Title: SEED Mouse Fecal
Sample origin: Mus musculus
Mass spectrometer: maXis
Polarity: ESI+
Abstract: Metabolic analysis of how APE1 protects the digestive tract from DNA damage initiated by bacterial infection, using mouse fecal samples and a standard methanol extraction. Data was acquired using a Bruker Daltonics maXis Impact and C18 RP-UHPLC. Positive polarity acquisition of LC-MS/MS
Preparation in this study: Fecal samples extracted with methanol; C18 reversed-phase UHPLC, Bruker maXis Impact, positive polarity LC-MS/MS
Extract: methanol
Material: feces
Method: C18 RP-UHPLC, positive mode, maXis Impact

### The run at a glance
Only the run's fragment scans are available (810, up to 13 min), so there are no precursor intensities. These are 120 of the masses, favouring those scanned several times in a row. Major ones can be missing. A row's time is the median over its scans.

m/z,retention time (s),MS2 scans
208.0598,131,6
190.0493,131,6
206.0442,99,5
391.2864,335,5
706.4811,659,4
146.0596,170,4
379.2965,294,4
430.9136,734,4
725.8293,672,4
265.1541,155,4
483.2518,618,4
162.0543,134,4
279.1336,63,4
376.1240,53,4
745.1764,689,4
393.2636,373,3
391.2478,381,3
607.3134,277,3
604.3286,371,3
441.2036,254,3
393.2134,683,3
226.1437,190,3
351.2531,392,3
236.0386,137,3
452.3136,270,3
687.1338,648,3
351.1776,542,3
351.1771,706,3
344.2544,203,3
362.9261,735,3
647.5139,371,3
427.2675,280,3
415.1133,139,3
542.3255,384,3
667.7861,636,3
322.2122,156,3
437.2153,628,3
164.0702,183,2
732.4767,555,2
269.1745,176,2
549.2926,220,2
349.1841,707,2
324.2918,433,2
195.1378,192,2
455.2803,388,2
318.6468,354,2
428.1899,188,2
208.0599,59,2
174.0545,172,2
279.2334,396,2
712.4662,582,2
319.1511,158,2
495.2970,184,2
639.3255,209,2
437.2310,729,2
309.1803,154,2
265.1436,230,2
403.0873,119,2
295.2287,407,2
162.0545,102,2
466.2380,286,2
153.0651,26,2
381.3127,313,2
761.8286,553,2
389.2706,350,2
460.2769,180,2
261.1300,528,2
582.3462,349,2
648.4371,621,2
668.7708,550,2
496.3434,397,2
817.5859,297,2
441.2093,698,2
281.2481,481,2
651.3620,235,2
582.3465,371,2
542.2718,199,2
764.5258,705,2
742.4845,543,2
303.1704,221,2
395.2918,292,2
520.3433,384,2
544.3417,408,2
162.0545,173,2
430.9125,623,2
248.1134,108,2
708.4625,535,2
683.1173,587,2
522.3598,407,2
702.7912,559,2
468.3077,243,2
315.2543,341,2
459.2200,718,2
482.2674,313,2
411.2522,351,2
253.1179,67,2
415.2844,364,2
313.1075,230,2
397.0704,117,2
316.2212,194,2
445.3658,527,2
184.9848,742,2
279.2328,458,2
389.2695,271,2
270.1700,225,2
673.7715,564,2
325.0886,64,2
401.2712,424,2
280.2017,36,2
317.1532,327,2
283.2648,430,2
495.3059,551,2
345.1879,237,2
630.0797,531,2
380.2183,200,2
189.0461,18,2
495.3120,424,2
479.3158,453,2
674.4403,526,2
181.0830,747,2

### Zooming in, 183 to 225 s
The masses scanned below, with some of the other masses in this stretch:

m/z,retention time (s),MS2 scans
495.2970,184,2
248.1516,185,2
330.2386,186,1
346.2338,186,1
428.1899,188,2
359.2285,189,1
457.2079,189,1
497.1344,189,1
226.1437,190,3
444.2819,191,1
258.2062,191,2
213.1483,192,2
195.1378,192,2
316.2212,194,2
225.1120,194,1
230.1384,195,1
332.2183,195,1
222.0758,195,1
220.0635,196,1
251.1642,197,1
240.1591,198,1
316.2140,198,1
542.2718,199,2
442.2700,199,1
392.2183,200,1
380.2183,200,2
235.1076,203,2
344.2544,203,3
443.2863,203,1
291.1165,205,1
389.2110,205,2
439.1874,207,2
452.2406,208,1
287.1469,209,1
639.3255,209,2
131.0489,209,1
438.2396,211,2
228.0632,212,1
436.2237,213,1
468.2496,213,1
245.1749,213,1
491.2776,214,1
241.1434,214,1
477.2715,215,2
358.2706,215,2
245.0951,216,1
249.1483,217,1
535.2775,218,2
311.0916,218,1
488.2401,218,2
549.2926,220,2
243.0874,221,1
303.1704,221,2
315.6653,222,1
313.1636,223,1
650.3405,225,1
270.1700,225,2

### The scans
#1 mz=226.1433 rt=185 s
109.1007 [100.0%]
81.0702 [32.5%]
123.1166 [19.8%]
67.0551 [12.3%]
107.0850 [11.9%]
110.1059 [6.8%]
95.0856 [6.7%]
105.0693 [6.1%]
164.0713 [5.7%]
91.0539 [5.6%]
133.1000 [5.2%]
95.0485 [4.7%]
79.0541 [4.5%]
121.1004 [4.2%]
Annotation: The ion is C12H20NO3+.
Fragment ions:
m/z 164.0713 C9H10NO2+
m/z 133.1000 C10H13+ (C2H7NO3 lost)
m/z 123.1166 C9H15+ (C3H5NO3 lost)
m/z 121.1004 C9H13+ (C3H7NO3 lost)
m/z 109.1007 C8H13+ (C4H7NO3 lost)
m/z 107.0850 C8H11+ (C4H9NO3 lost)
m/z 105.0693 C8H9+ (C4H11NO3 lost)
m/z 95.0856 C7H11+ (C5H9NO3 lost)
m/z 95.0485 C6H7O+ (C6H13NO2 lost)
m/z 91.0539 C7H7+ (C5H13NO3 lost)
m/z 81.0702 C6H9+ (C6H11NO3 lost)
m/z 79.0541 C6H7+ (C6H13NO3 lost)
m/z 67.0551 C5H7+ (C7H13NO3 lost)

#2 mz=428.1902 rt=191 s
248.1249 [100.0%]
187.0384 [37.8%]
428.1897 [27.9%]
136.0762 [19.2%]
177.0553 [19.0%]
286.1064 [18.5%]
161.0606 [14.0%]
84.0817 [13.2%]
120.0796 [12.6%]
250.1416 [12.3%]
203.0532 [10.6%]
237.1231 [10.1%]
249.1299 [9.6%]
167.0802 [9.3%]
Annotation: Likely formula C18H31NO9 ([M+Na]+, ion C18H31NNaO9+). A better scan would help confirm this.
Fragment ions:
m/z 428.1897 C18H31NNaO9+ precursor
m/z 286.1064 C16H16NO4+
m/z 248.1249 C12H19NNaO3+ (C6H12O6 lost)
m/z 177.0553 C10H9O3+
m/z 161.0606 C10H9O2+
m/z 136.0762 C8H10NO+
m/z 84.0817 C5H10N+

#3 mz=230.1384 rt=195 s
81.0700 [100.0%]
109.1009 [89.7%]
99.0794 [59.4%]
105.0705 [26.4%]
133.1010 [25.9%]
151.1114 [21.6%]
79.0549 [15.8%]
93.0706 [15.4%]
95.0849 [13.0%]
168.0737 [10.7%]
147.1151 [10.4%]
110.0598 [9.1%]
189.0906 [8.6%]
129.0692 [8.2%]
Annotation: The ion is C11H20NO4+.
Fragment ions:
m/z 151.1114 C10H15O+ (CH5NO3 lost)
m/z 133.1010 C10H13+
m/z 129.0692 C10H9+
m/z 110.0598 C6H8NO+ (C5H12O3 lost)
m/z 109.1009 C8H13+ (C3H7NO4 lost)
m/z 105.0705 C8H9+
m/z 99.0794 C6H11O+ (C5H9NO3 lost)
m/z 95.0849 C7H11+ (C4H9NO4 lost)
m/z 93.0706 C7H9+ (C4H11NO4 lost)
m/z 81.0700 C6H9+ (C5H11NO4 lost)
m/z 79.0549 C6H7+ (C5H13NO4 lost)

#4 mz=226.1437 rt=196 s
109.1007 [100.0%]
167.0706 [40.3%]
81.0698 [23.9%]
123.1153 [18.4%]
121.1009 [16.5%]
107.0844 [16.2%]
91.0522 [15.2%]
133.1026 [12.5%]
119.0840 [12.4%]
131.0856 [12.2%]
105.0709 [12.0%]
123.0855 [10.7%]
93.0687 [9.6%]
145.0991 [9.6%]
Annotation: Best ion formula, uncertain: C12H20NO3+.
Fragment ions:
m/z 167.0706 C9H11O3+ (C3H9N lost)
m/z 133.1026 C10H13+ (C2H7NO3 lost)
m/z 131.0856 C10H11+
m/z 123.1153 C9H15+ (C3H5NO3 lost)
m/z 121.1009 C9H13+ (C3H7NO3 lost)
m/z 119.0840 C9H11+ (C3H9NO3 lost)
m/z 109.1007 C8H13+ (C4H7NO3 lost)
m/z 107.0844 C8H11+ (C4H9NO3 lost)
m/z 105.0709 C8H9+ (C4H11NO3 lost)
m/z 93.0687 C7H9+ (C5H11NO3 lost)
m/z 81.0698 C6H9+ (C6H11NO3 lost)

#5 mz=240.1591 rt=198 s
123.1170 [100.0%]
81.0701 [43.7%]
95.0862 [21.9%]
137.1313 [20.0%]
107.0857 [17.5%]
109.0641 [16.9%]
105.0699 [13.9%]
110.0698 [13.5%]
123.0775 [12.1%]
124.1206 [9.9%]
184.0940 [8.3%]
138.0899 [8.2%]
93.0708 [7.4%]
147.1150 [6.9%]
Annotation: The ion is C13H22NO3+.
Fragment ions:
m/z 138.0899 C8H12NO+ (C5H10O2 lost)
m/z 137.1313 C10H17+ (C3H5NO3 lost)
m/z 123.1170 C9H15+ (C4H7NO3 lost)
m/z 109.0641 C7H9O+ (C6H13NO2 lost)
m/z 107.0857 C8H11+ (C5H11NO3 lost)
m/z 105.0699 C8H9+ (C5H13NO3 lost)
m/z 95.0862 C7H11+ (C6H11NO3 lost)
m/z 93.0708 C7H9+ (C6H13NO3 lost)
m/z 81.0701 C6H9+ (C7H13NO3 lost)

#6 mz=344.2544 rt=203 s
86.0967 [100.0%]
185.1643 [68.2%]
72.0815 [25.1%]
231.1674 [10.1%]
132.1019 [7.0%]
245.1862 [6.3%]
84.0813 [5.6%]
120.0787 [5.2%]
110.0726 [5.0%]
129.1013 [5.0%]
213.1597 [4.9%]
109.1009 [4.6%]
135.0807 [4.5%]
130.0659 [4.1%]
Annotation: Likely formula C17H33N3O4 ([M+H]+, ion C17H34N3O4+).
Structure candidates for C17H33N3O4 [M+H]+, most likely first:
Val-Ile-Ile, CCC(C)C(NC(=O)C(NC(=O)C(N)C(C)C)C(C)CC)C(=O)O 0.06
Val-Ile-Leu, CCC(C)C(NC(=O)C(N)C(C)C)C(=O)NC(CC(C)C)C(=O)O 0.04
Val-Leu-Ile, CCC(C)C(NC(=O)C(CC(C)C)NC(=O)C(N)C(C)C)C(=O)O 0.03
not listed 0.87
Fragment ions:
m/z 245.1862 C12H25N2O3+ (C5H9NO lost)
m/z 213.1597 C11H21N2O2+ (C6H13NO2 lost)
m/z 185.1643 C10H21N2O+ (C7H13NO3 lost)
m/z 135.0807 C9H11O+
m/z 132.1019 C6H14NO2+
m/z 130.0659 C9H8N+
m/z 129.1013 C6H13N2O+
m/z 110.0726 C5H8N3+
m/z 109.1009 C8H13+
m/z 86.0967 C5H12N+
m/z 84.0813 C5H10N+
m/z 72.0815 C4H10N+

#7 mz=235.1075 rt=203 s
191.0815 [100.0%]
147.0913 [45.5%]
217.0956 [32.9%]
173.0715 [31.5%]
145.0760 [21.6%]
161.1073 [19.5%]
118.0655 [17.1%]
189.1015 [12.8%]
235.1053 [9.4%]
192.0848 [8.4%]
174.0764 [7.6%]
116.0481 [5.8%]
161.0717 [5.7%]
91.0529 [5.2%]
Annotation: [M+H]+ of C12H14N2O3; best candidate, uncertain: 4-(2-hydroxyethyl)-6,7-dimethyl-1H-quinoxaline-2,3-dione, Cc1cc2[nH]c(=O)c(=O)n(CCO)c2cc1C.
Structure candidates for C12H14N2O3 [M+H]+, most likely first:
4-(2-hydroxyethyl)-6,7-dimethyl-1H-quinoxaline-2,3-dione, Cc1cc2[nH]c(=O)c(=O)n(CCO)c2cc1C 0.57
not listed 0.43
Fragment ions:
m/z 235.1053 C12H15N2O3+ precursor
m/z 217.0956 C12H13N2O2+ (H2O lost)
m/z 191.0815 C10H11N2O2+ (C2H4O lost)
m/z 189.1015 C11H13N2O+ (CH2O2 lost)
m/z 173.0715 C10H9N2O+ (C2H6O2 lost)
m/z 161.1073 C10H13N2+ (C2H2O3 lost)
m/z 161.0717 C9H9N2O+ (C3H6O2 lost)
m/z 147.0913 C9H11N2+ (C3H4O3 lost)
m/z 145.0760 C9H9N2+ (C3H6O3 lost)
m/z 118.0655 C8H8N+ (C4H7NO3 lost)
m/z 116.0481 C8H6N+ (C4H9NO3 lost)
m/z 91.0529 C7H7+ (C5H8N2O3 lost)

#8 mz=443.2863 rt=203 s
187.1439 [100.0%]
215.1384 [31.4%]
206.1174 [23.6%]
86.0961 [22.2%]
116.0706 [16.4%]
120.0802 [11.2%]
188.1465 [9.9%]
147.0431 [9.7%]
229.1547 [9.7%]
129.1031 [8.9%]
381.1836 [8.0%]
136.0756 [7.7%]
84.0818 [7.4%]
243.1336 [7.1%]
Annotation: Best ion formula, uncertain: C21H39N4O6+.
Fragment ions:
m/z 243.1336 C11H19N2O4+
m/z 229.1547 C11H21N2O3+
m/z 215.1384 C10H19N2O3+
m/z 206.1174 C12H16NO2+
m/z 187.1439 C9H19N2O2+
m/z 136.0756 C8H10NO+
m/z 129.1031 C6H13N2O+
m/z 120.0802 C8H10N+
m/z 116.0706 C5H10NO2+
m/z 86.0961 C5H12N+
m/z 84.0818 C5H10N+

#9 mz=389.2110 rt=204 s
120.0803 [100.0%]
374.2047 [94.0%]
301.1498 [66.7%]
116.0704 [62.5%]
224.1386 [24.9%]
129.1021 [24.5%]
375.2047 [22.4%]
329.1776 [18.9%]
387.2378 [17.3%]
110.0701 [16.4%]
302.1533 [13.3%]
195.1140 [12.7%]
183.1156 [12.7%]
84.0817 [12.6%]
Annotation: By mass alone: 116.0704 C5H10NO2+, 84.0817 C5H10N+. Formula: undetermined. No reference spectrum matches.

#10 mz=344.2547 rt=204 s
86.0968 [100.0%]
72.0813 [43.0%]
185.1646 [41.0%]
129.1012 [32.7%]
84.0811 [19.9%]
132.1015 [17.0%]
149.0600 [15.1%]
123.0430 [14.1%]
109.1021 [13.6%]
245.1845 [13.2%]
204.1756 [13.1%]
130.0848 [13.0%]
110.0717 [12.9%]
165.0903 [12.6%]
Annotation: Best ion formula, uncertain: C17H34N3O4+.
Structure candidates for C17H33N3O4 [M+H]+, most likely first:
Leu-Val-Ile, CCC(C)C(NC(=O)C(NC(=O)C(N)CC(C)C)C(C)C)C(=O)O 0.14
Ile-Val-Leu, CCC(C)C(N)C(=O)NC(C(=O)NC(CC(C)C)C(=O)O)C(C)C 0.06
Val-Ile-Leu, CCC(C)C(NC(=O)C(N)C(C)C)C(=O)NC(CC(C)C)C(=O)O 0.06
Val-Ile-Ile, CCC(C)C(NC(=O)C(NC(=O)C(N)C(C)C)C(C)CC)C(=O)O 0.05
CCCC(N)C(=O)NC(C(=O)NC(C(=O)O)C(C)CC)C(C)CC (in silico) 0.04
not listed 0.65
Fragment ions:
m/z 245.1845 C12H25N2O3+ (C5H9NO lost)
m/z 204.1756 C14H22N+
m/z 185.1646 C10H21N2O+ (C7H13NO3 lost)
m/z 165.0903 C10H13O2+
m/z 149.0600 C9H9O2+
m/z 132.1015 C6H14NO2+
m/z 130.0848 C6H12NO2+
m/z 129.1012 C6H13N2O+
m/z 110.0717 C5H8N3+
m/z 109.1021 C8H13+
m/z 86.0968 C5H12N+
m/z 84.0811 C5H10N+
m/z 72.0813 C4H10N+

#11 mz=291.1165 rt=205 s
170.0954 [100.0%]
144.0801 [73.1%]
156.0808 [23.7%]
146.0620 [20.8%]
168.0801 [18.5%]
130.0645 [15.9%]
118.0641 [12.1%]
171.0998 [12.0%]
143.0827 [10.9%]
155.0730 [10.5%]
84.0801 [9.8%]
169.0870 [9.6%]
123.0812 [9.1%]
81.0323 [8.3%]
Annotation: Likely formula C15H18N2O2S ([M+H]+, ion C15H19N2O2S+).
Structure candidates for C15H18N2O2S [M+H]+, most likely first:
CSCCC1NC(C(=O)O)Cc2c1[nH]c1ccccc21 (in silico) 0.18
not listed 0.82
Fragment ions:
m/z 170.0954 C12H12N+ (C3H7NO2S lost)
m/z 168.0801 C12H10N+ (C3H9NO2S lost)
m/z 156.0808 C11H10N+ (C4H9NO2S lost)
m/z 144.0801 C10H10N+ (C5H9NO2S lost)
m/z 143.0827 C6H11N2O2+ (C9H8S lost)
m/z 130.0645 C9H8N+ (C6H11NO2S lost)
m/z 123.0812 C8H11O+ (C7H8N2OS lost)
m/z 118.0641 C8H8N+ (C7H11NO2S lost)
m/z 84.0801 C5H10N+
m/z 81.0323 C5H5O+

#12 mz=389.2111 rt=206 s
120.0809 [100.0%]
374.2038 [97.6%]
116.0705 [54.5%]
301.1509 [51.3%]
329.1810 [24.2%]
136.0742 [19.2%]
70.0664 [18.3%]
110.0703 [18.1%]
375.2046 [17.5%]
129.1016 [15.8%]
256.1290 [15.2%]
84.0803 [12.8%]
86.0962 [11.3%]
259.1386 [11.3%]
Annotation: By mass alone: 116.0705 C5H10NO2+, 86.0962 C5H12N+, 84.0803 C5H10N+, 70.0664 C4H8N+. Possible markers: 70.0664 (proline immonium). Formula candidates: C18H33N2O5S+ 0.10. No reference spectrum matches.

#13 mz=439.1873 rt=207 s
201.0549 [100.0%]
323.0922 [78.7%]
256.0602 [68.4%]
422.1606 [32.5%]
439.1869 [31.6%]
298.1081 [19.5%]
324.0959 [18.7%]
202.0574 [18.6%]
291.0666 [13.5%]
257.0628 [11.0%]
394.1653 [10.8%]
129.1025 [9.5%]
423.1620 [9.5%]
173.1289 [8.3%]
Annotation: Likely formula C24H26N2O6 ([M+H]+, ion C24H27N2O6+).
Fragment ions:
m/z 439.1869 C24H27N2O6+ precursor
m/z 422.1606 C24H24NO6+ (NH3 lost)
m/z 394.1653 C23H24NO5+ (CH3NO lost)
m/z 323.0922 C19H15O5+ (C5H12N2O lost)
m/z 298.1081 C17H16NO4+ (C7H11NO2 lost)
m/z 291.0666 C18H11O4+ (C6H16N2O2 lost)
m/z 256.0602 C14H10NO4+ (C10H17NO2 lost)
m/z 201.0549 C12H9O3+
m/z 173.1289 C8H17N2O2+
m/z 129.1025 C6H13N2O+

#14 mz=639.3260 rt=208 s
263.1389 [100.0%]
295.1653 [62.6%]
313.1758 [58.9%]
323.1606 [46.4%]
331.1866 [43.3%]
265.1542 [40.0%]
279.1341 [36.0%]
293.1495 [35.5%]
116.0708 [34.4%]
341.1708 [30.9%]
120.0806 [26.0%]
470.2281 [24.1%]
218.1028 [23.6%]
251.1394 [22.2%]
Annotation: Likely formula C30H46N4O11 ([M+H]+, ion C30H47N4O11+). A better scan would help confirm this.
Structure candidates for C30H46N4O11 [M+H]+, most likely first:
CC(C)CC(NC(=O)C(NCC(=O)C(O)C(O)C(O)CO)C(C)O)C(=O)NC(Cc1ccccc1)C(=O)N1CCCC1C(=O)O (in silico) 0.15
not listed 0.85
Fragment ions:
m/z 323.1606 C16H23N2O5+
m/z 295.1653 C15H23N2O4+
m/z 279.1341 C14H19N2O4+
m/z 263.1389 C14H19N2O3+
m/z 251.1394 C13H19N2O3+
m/z 218.1028 C9H16NO5+
m/z 120.0806 C8H10N+
m/z 116.0708 C5H10NO2+

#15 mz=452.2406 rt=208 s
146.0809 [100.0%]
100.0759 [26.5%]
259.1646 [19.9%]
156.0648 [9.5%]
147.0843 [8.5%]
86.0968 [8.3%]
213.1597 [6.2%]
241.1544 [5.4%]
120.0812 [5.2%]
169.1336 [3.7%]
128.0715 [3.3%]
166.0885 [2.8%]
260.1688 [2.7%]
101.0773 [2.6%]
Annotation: Likely formula C22H33N3O7 ([M+H]+, ion C22H34N3O7+).
Fragment ions:
m/z 259.1646 C12H23N2O4+ (C10H11NO3 lost)
m/z 241.1544 C12H21N2O3+
m/z 213.1597 C11H21N2O2+
m/z 156.0648 C7H10NO3+
m/z 146.0809 C6H12NO3+
m/z 120.0812 C8H10N+
m/z 100.0759 C5H10NO+
m/z 86.0968 C5H12N+

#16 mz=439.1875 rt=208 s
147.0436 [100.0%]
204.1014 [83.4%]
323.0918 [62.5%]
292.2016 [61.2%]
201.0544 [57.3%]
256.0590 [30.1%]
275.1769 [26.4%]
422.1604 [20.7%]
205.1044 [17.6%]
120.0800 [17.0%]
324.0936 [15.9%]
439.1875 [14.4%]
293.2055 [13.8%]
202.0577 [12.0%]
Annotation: Likely formula C24H26N2O6 ([M+H]+, ion C24H27N2O6+). A better scan would help confirm this.
Fragment ions:
m/z 439.1875 C24H27N2O6+ precursor
m/z 422.1604 C24H24NO6+ (NH3 lost)
m/z 323.0918 C19H15O5+ (C5H12N2O lost)
m/z 256.0590 C14H10NO4+ (C10H17NO2 lost)
m/z 204.1014 C12H14NO2+
m/z 201.0544 C12H9O3+
m/z 147.0436 C9H7O2+
m/z 120.0800 C8H10N+

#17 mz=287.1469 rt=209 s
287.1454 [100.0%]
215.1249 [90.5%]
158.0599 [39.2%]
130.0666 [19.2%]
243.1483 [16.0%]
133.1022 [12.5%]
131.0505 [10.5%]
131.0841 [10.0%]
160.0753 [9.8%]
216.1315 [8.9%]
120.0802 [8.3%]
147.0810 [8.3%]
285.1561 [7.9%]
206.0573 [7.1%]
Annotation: Best ion formula, uncertain: C12H24NaO6+. A better scan would help confirm this.
Fragment ions:
m/z 287.1454 C12H24NaO6+ precursor
m/z 215.1249 C9H20NaO4+ (C3H4O2 lost)
m/z 147.0810 C10H11O+
m/z 133.1022 C10H13+
m/z 131.0505 C9H7O+

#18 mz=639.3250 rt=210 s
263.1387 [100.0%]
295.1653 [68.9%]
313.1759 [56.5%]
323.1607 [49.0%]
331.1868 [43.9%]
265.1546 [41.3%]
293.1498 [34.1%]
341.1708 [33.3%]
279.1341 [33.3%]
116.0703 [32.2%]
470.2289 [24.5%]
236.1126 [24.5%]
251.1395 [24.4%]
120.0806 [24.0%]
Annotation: Best ion formula, uncertain: C30H47N4O11+.
Structure candidates for C30H46N4O11 [M+H]+, most likely first:
CC(C)CC(NC(=O)C(NCC(=O)C(O)C(O)C(O)CO)C(C)O)C(=O)NC(Cc1ccccc1)C(=O)N1CCCC1C(=O)O (in silico) 0.14
not listed 0.86
Fragment ions:
m/z 323.1607 C16H23N2O5+
m/z 295.1653 C15H23N2O4+
m/z 293.1498 C15H21N2O4+
m/z 279.1341 C14H19N2O4+
m/z 265.1546 C14H21N2O3+
m/z 263.1387 C14H19N2O3+
m/z 251.1395 C13H19N2O3+
m/z 236.1126 C9H18NO6+
m/z 120.0806 C8H10N+
m/z 116.0703 C5H10NO2+

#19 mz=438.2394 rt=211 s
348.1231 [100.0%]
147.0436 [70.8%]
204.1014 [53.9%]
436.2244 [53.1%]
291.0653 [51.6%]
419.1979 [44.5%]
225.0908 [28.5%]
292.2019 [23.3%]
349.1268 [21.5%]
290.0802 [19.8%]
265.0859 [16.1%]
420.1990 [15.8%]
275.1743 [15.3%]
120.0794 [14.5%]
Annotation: The ion is C25H32N3O4+. A better scan would help confirm this.

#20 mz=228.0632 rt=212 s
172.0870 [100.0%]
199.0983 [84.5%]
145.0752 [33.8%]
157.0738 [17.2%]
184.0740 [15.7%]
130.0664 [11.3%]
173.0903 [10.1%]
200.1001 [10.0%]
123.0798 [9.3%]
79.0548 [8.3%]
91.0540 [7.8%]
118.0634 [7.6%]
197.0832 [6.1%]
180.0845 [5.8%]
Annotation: The ion is C11H11NNaO3+. This ion alone may not settle the call.

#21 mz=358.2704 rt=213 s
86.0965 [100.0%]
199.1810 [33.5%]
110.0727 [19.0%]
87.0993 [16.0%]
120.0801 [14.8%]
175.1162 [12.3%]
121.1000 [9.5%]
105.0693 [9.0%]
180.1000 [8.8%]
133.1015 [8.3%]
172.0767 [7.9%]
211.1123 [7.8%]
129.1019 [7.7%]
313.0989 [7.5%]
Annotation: Likely formula C18H35N3O4 ([M+H]+, ion C18H36N3O4+). A better scan would help confirm this.
Structure candidates for C18H35N3O4 [M+H]+, most likely first:
Leu-leu-leu, CC(C)CC(N)C(=O)NC(CC(C)C)C(=O)NC(CC(C)C)C(=O)O 0.12
Leu-Leu-Ile, CCC(C)C(NC(=O)C(CC(C)C)NC(=O)C(N)CC(C)C)C(=O)O 0.03
Ile-Ile-Ile, CCC(C)C(N)C(=O)NC(C(=O)NC(C(=O)O)C(C)CC)C(C)CC 0.03
not listed 0.82
Fragment ions:
m/z 199.1810 C11H23N2O+ (C7H13NO3 lost)
m/z 180.1000 C5H14N3O4+ (C13H22 lost)
m/z 172.0767 C11H10NO+
m/z 133.1015 C10H13+
m/z 129.1019 C6H13N2O+
m/z 121.1000 C9H13+
m/z 120.0801 C8H10N+
m/z 105.0693 C8H9+
m/z 86.0965 C5H12N+

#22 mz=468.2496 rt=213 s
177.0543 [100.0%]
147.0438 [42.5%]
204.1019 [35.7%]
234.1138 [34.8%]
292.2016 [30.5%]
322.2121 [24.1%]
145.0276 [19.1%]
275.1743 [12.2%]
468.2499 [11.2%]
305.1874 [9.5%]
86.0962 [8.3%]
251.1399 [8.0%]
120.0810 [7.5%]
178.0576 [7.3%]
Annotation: Tentatively COc1cc(C=CC(=O)NCCCCN(CCCN)C(=O)C=Cc2ccc(O)cc2)ccc1O or a related isomer (C26H33N3O5, [M+H]+). Class: Cinnamic acids and derivatives.
Structure candidates for C26H33N3O5 [M+H]+, most likely first:
COc1cc(C=CC(=O)NCCCCN(CCCN)C(=O)C=Cc2ccc(O)cc2)ccc1O 0.12
COc1cc(C=CC(=O)NCCCCNCCCNC(=O)C=Cc2ccc(O)cc2)ccc1O 0.11
COc1cc(C=CC(=O)N(CCCCN)CCCNC(=O)C=Cc2ccc(O)cc2)ccc1O 0.10
COc1cc(C=CC(=O)NCCCNCCCCNC(=O)C=Cc2ccc(O)cc2)ccc1O 0.05
not listed 0.62
Fragment ions:
m/z 468.2499 C26H34N3O5+ precursor
m/z 322.2121 C17H28N3O3+ (C9H6O2 lost)
m/z 292.2016 C16H26N3O2+ (C10H8O3 lost)
m/z 275.1743 C16H23N2O2+ (C10H11NO3 lost)
m/z 251.1399 C13H19N2O3+
m/z 234.1138 C13H16NO3+
m/z 204.1019 C12H14NO2+
m/z 177.0543 C10H9O3+
m/z 147.0438 C9H7O2+
m/z 145.0276 C9H5O2+
m/z 120.0810 C8H10N+
m/z 86.0962 C5H12N+

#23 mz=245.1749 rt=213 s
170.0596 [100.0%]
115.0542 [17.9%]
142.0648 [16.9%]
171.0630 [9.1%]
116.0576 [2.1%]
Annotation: The ion is C13H25O4+. A better scan would help confirm this. Some main peaks are unassigned, so the spectrum may be mixed.

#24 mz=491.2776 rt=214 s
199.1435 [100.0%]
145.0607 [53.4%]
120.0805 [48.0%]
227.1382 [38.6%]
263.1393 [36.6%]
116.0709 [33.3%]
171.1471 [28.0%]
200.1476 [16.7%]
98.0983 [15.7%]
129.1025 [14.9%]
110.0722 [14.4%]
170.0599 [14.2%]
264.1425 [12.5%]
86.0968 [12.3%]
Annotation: By mass alone: 116.0709 C5H10NO2+, 98.0983 C6H12N+, 86.0968 C5H12N+. Formula: undetermined. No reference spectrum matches.

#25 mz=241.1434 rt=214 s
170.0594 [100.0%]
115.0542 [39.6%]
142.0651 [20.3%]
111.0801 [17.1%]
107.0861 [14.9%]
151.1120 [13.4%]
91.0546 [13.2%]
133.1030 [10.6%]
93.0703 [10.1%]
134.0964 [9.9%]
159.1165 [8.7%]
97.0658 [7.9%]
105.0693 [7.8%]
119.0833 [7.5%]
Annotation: Formula candidates: C13H21O4+ 0.60. The first would be C13H20O4 as [M+H]+. Under C13H21O4+: peaks explained: 159.1165 C12H15+, 151.1120 C10H15O+, 133.1030 C10H13+, 115.0542 C9H7+, 111.0801 C7H11O+, 107.0861 C8H11+, 105.0693 C8H9+, 97.0658 C6H9O+, 93.0703 C7H9+, 91.0546 C7H7+. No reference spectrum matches.

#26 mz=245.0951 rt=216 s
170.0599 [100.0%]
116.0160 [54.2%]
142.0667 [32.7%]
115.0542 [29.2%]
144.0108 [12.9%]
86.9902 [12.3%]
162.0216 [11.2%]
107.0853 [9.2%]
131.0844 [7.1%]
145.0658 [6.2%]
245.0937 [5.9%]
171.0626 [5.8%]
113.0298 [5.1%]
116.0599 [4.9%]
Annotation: Likely formula C13H12N2O3 ([M+H]+, ion C13H13N2O3+). A better scan would help confirm this.
Structure candidates for C13H12N2O3 [M+H]+, most likely first:
Indolyl-3-acryloylglycine, O=C(O)CNC(=O)C=Cc1c[nH]c2ccccc12 0.26
2-[3-(1H-indol-2-yl)prop-2-enoylamino]acetic acid, O=C(O)CNC(=O)C=Cc1cc2ccccc2[nH]1 0.13
not listed 0.61
Fragment ions:
m/z 245.0937 C13H13N2O3+ precursor
m/z 170.0599 C11H8NO+ (C2H5NO2 lost)
m/z 145.0658 C10H9O+ (C3H4N2O2 lost)
m/z 142.0667 C10H8N+ (C3H5NO3 lost)
m/z 131.0844 C10H11+ (C3H2N2O3 lost)
m/z 115.0542 C9H7+ (C4H6N2O3 lost)

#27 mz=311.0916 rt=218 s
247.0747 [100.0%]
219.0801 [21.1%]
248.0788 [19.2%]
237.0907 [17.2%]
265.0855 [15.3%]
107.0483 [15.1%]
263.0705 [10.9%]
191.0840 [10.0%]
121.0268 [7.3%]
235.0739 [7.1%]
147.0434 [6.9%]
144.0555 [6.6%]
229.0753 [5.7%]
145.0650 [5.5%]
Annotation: Likely formula C18H14O5 ([M+H]+, ion C18H15O5+).
Fragment ions:
m/z 265.0855 C17H13O3+ (CH2O2 lost)
m/z 263.0705 C17H11O3+ (CH4O2 lost)
m/z 247.0747 C17H11O2+ (CH2O2 + H2O lost)
m/z 237.0907 C16H13O2+ (C2H2O3 lost)
m/z 235.0739 C16H11O2+ (C2H4O3 lost)
m/z 219.0801 C16H11O+ (C2H4O4 lost)
m/z 191.0840 C15H11+ (C3H4O5 lost)
m/z 147.0434 C9H7O2+ (C9H8O3 lost)
m/z 145.0650 C10H9O+ (C8H6O4 lost)
m/z 121.0268 C7H5O2+ (C11H10O3 lost)
m/z 107.0483 C7H7O+

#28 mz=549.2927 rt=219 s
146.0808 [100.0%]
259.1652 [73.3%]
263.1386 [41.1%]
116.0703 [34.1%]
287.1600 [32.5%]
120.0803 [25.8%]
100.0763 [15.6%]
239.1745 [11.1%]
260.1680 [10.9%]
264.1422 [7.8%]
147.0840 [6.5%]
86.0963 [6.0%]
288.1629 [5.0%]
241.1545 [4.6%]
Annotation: Best ion formula, uncertain: C27H41N4O8+.
Fragment ions:
m/z 263.1386 C14H19N2O3+
m/z 259.1652 C12H23N2O4+
m/z 241.1545 C12H21N2O3+
m/z 146.0808 C6H12NO3+
m/z 120.0803 C8H10N+
m/z 116.0703 C5H10NO2+
m/z 100.0763 C5H10NO+
m/z 86.0963 C5H12N+

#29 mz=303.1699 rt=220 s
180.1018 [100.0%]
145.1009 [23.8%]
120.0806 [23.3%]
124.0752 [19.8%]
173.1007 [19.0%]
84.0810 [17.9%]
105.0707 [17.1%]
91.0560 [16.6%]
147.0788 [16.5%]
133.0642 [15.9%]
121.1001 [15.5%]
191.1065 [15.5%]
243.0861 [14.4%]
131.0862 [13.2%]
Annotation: Likely formula C17H22N2O3 ([M+H]+, ion C17H23N2O3+). A better scan would help confirm this.
Fragment ions:
m/z 191.1065 C12H15O2+ (C5H8N2O lost)
m/z 180.1018 C10H14NO2+ (C7H9NO lost)
m/z 147.0788 C10H11O+ (C7H12N2O2 lost)
m/z 145.1009 C11H13+ (C6H10N2O3 lost)
m/z 133.0642 C9H9O+ (C8H14N2O2 lost)
m/z 131.0862 C10H11+ (C7H12N2O3 lost)
m/z 124.0752 C7H10NO+ (C10H13NO2 lost)
m/z 121.1001 C9H13+ (C8H10N2O3 lost)
m/z 120.0806 C8H10N+ (C9H13NO3 lost)
m/z 105.0707 C8H9+ (C9H14N2O3 lost)
m/z 91.0560 C7H7+
m/z 84.0810 C5H10N+

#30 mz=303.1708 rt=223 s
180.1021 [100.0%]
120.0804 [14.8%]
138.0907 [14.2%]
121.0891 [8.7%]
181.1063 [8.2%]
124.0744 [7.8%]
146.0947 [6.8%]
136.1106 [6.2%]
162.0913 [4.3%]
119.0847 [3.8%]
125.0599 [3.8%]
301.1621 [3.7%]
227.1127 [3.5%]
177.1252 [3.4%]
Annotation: Likely formula C17H22N2O3 ([M+H]+, ion C17H23N2O3+). A better scan would help confirm this.
Fragment ions:
m/z 180.1021 C10H14NO2+ (C7H9NO lost)
m/z 162.0913 C10H12NO+ (C7H11NO2 lost)
m/z 138.0907 C8H12NO+ (C9H11NO2 lost)
m/z 136.1106 C9H14N+ (C8H9NO3 lost)
m/z 124.0744 C7H10NO+ (C10H13NO2 lost)
m/z 120.0804 C8H10N+ (C9H13NO3 lost)

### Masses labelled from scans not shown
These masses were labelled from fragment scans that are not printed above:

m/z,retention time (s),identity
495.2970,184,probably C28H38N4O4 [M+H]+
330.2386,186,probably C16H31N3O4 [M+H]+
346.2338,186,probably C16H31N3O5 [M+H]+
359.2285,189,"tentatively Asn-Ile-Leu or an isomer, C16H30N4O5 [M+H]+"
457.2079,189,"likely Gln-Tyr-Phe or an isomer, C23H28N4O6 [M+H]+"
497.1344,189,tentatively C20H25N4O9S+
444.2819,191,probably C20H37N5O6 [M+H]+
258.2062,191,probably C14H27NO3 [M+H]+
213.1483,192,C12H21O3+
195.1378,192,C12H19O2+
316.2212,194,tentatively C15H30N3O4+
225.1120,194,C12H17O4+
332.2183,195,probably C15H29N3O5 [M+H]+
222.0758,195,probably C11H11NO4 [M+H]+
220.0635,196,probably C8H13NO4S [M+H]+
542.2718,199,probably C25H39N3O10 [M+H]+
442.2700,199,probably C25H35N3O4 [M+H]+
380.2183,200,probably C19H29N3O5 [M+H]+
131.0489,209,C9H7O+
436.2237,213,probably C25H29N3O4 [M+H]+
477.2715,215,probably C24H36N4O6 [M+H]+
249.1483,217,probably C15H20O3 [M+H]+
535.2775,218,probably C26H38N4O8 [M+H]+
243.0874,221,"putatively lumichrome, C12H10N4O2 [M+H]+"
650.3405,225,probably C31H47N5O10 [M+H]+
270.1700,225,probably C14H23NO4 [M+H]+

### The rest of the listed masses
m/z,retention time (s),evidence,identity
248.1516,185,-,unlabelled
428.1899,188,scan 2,probably C18H31NO9 [M+Na]+
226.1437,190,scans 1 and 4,C12H20NO3+
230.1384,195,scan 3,C11H20NO4+
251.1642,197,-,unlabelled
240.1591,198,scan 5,C13H22NO3+
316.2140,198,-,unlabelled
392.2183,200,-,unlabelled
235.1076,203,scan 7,"tentatively 4-(2-hydroxyethyl)-6,7-dimethyl-1H-quinoxaline-2,3-dione, C12H14N2O3 [M+H]+"
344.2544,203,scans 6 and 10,probably C17H33N3O4 [M+H]+
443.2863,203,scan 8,tentatively C21H39N4O6+
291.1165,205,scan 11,probably C15H18N2O2S [M+H]+
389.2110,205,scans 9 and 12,unlabelled
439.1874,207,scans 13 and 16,probably C24H26N2O6 [M+H]+
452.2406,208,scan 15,probably C22H33N3O7 [M+H]+
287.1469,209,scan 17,tentatively C12H24NaO6+
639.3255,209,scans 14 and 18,probably C30H46N4O11 [M+H]+
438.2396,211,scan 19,probably C25H32N3O4+
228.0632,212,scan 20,probably C11H11NNaO3+
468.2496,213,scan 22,"tentatively COc1cc(C=CC(=O)NCCCCN(CCCN)C(=O)C=Cc2ccc(O)cc2)ccc1O or an isomer, C26H33N3O5 [M+H]+"
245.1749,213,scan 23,probably C13H25O4+ (the spectrum may be mixed)
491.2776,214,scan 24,unlabelled
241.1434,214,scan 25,unlabelled
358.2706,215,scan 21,probably C18H35N3O4 [M+H]+
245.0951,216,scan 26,probably C13H12N2O3 [M+H]+
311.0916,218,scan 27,probably C18H14O5 [M+H]+
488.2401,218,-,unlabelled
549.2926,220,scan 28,tentatively C27H41N4O8+
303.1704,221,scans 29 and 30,probably C17H22N2O3 [M+H]+
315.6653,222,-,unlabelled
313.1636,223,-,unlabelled